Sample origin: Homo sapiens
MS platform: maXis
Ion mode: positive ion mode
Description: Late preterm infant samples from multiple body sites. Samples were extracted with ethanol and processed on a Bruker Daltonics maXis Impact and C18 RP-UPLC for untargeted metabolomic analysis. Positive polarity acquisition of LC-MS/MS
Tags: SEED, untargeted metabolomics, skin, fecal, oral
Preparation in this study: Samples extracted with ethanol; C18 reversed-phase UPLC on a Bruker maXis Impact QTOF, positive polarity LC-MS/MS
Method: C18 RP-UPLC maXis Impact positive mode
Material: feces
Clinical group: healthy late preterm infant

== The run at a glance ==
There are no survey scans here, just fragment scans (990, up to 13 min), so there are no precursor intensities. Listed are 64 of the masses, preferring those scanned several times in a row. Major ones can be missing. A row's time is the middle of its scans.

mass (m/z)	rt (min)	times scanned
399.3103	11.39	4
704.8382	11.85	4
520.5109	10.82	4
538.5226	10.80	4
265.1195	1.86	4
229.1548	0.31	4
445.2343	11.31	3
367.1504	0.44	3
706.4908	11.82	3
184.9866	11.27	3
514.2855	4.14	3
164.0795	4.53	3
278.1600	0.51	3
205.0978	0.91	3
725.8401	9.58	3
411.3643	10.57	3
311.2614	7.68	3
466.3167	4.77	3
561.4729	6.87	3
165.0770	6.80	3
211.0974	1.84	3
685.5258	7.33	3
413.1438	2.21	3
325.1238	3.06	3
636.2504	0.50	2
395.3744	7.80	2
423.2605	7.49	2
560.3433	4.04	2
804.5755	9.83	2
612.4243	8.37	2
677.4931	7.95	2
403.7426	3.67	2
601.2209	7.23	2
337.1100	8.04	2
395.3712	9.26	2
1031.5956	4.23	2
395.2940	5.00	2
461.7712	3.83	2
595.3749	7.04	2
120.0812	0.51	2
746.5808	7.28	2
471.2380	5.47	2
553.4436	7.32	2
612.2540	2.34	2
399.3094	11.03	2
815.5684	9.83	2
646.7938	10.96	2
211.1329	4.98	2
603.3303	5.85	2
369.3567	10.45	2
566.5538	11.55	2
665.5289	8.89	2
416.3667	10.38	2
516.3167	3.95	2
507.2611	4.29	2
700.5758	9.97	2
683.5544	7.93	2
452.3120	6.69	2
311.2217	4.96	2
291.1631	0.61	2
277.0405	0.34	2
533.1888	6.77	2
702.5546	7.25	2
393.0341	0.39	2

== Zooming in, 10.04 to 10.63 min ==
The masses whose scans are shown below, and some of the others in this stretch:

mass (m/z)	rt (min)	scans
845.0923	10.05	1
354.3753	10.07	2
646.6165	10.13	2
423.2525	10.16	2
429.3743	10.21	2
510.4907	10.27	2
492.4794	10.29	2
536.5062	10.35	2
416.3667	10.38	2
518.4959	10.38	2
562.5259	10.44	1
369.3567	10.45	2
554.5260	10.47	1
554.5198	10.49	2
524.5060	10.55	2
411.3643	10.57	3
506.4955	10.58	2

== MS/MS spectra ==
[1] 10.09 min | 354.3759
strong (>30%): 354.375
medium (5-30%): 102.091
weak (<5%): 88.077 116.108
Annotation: Tentatively N-undecyldodecanamide, CCCCCCCCCCCNC(=O)CCCCCCCCCCC or a related isomer (C23H47NO, [M+H]+). Likely class: Fatty Acyls. A better scan would help confirm this.
Annotated peaks:
  88.077 = C4H10NO+
  102.091 = C5H12NO+
  116.108 = C6H14NO+
  354.375 = precursor

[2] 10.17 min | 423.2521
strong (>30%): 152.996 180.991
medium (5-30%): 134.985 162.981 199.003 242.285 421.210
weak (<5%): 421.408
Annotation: C20H40O7P+; most likely C20H39O7P as [M+H]+. No structure assigned. A better scan would help confirm this.
Ranked candidates for C20H39O7P [M+H]+:
  dibutyl 2-dibutoxyphosphorylbutanedioate, CCCCOC(=O)CC(C(=O)OCCCC)P(=O)(OCCCC)OCCCC 0.30
  (1,4-dioctoxy-1,4-dioxobutan-2-yl)phosphonic acid, CCCCCCCCOC(=O)CC(C(=O)OCCCCCCCC)P(=O)(O)O 0.11
  not listed 0.59
Annotated peaks:
  134.985 = C3H4O4P+
  152.996 = C3H6O5P+
  162.981 = C4H4O5P+
  180.991 = C4H6O6P+

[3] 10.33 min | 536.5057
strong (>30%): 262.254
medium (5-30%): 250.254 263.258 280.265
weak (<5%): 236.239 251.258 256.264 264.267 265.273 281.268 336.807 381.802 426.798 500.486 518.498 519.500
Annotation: A weak lead: Cer 34:2;O2, C34H65NO3, [M+H]+.
Annotated peaks:
  250.254 = C17H32N+
  262.254 = C18H32N+
  264.267 = C18H34N+
  280.265 = C18H34NO+

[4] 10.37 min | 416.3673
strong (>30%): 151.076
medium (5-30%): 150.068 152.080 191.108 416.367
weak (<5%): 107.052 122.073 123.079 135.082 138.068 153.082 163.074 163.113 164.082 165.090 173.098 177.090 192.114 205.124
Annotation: Tentative formulas, best first: C26H46N3O+ 0.08. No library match.

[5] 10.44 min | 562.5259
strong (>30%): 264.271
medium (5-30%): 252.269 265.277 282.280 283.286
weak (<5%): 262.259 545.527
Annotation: A weak lead: Cer 36:3;O2, C36H67NO3, [M+H]+.
Annotated peaks:
  252.269 = C17H34N+
  264.271 = C18H34N+
  282.280 = C18H36NO+

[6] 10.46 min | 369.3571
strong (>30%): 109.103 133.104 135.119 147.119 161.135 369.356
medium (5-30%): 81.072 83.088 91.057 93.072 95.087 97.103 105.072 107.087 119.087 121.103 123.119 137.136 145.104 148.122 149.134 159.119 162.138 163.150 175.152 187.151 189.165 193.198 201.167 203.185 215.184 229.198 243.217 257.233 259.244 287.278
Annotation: C27H45+; most likely C27H48O2 as [M+H-2H2O]+. No structure assigned. Likely class: Steroids and steroid derivatives. A better scan would help confirm this.
Ranked candidates for C27H48O2 [M+H-2H2O]+:
  5-beta-cholestan-3-beta,6-beta-diol, CC(C)CCCC(C)C1CCC2C3CC(O)C4CC(O)CCC4(C)C3CCC12C 0.10
  CC(C)CCCC(C)C1CCC2C3CCC4CC(O)CC(O)C4(C)C3CCC12C 0.05
  5beta-cholestane-3alpha,7alpha-diol, CC(C)CCCC(C)C1CCC2C3C(O)CC4CC(O)CCC4(C)C3CCC12C 0.04
  5alpha-Hydroxycholesterol, CC(C)CCCC(C)C1CCC2C3CCC4(O)CC(O)CCC4(C)C3CCC12C 0.04
  not listed 0.77
Annotated peaks:
  81.072 = C6H9+
  83.088 = C6H11+
  93.072 = C7H9+
  95.087 = C7H11+
  97.103 = C7H13+
  107.087 = C8H11+
  109.103 = C8H13+
  119.087 = C9H11+
  121.103 = C9H13+
  123.119 = C9H15+
  133.104 = C10H13+
  147.119 = C11H15+
  149.134 = C11H17+
  159.119 = C12H15+
  163.150 = C12H19+
  187.151 = C14H19+
  189.165 = C14H21+
  193.198 = C14H25+
  229.198 = C17H25+
  259.244 = C19H31+
  369.356 = precursor

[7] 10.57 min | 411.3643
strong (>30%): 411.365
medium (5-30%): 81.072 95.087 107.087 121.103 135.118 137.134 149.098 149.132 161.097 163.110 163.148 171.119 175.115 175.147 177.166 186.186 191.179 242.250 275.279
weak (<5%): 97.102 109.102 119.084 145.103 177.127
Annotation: C29H47O+; most likely C29H46O as [M+H]+. No structure assigned. Likely class: Steroids and steroid derivatives. A better scan would help confirm this.
Ranked candidates for C29H46O [M+H]+:
  Stigmasta-4,6-dien-3-one, CCC(CCC(C)C1CCC2C3C=CC4=CC(=O)CCC4(C)C3CCC12C)C(C)C 0.32
  Stigmasta-3,5-dien-7-one, CCC(CCC(C)C1CCC2C3C(=O)C=C4C=CCCC4(C)C3CCC12C)C(C)C 0.06
  not listed 0.62
Annotated peaks:
  81.072 = C6H9+
  95.087 = C7H11+
  97.102 = C7H13+
  107.087 = C8H11+
  109.102 = C8H13+
  121.103 = C9H13+
  135.118 = C10H15+
  137.134 = C10H17+
  145.103 = C11H13+
  149.098 = C10H13O+
  149.132 = C11H17+
  161.097 = C11H13O+
  163.148 = C12H19+
  171.119 = C13H15+
  175.147 = C13H19+
  177.127 = C12H17O+
  177.166 = C13H21+
  191.179 = C14H23+
  411.365 = precursor

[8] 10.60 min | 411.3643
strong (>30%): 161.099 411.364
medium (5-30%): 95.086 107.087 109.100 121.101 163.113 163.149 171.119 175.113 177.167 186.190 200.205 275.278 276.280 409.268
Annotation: Ion formula probably C29H47O+.
Annotated peaks:
  95.086 = C7H11+
  107.087 = C8H11+
  109.100 = C8H13+
  121.101 = C9H13+
  163.113 = C11H15O+
  163.149 = C12H19+
  171.119 = C13H15+
  175.113 = C12H15O+
  275.278 = C20H35+
  411.364 = precursor

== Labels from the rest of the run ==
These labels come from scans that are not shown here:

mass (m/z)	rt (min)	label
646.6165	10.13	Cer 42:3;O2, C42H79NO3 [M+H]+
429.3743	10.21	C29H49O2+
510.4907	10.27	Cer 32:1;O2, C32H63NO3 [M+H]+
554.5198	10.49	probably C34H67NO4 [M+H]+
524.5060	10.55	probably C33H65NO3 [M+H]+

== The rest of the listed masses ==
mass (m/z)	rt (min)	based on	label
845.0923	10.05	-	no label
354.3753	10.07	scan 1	tentatively N-undecyldodecanamide or an isomer, C23H47NO [M+H]+
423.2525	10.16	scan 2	probably C20H39O7P [M+H]+
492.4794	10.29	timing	probably [M+H-H2O]+ of the molecule that gives 510.4907 (Cer 32:1;O2)
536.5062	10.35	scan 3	tentatively Cer 34:2;O2, C34H65NO3 [M+H]+
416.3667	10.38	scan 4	no label
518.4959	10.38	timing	probably [M+H-H2O]+ of the molecule that gives 536.5062 (tentatively Cer 34:2;O2)
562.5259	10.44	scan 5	tentatively Cer 36:3;O2, C36H67NO3 [M+H]+
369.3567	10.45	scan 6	probably C27H48O2 [M+H-2H2O]+
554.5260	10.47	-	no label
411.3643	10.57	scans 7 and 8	probably C29H46O [M+H]+
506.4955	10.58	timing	probably [M+H-H2O]+ of the molecule that gives 524.5060 (C33H65NO3)

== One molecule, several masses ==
- At 10.27 min, 2 masses probably come from one molecule, Cer 32:1;O2 (C32H63NO3): 510.4907 [M+H]+ and 492.4794 [M+H-H2O]+.
- At 10.35 min, 2 masses probably come from one molecule, tentatively Cer 34:2;O2 (C34H65NO3): 536.5062 [M+H]+ and 518.4959 [M+H-H2O]+.
- At 10.55 min, 2 masses probably come from one molecule, C33H65NO3: 524.5060 [M+H]+ and 506.4955 [M+H-H2O]+.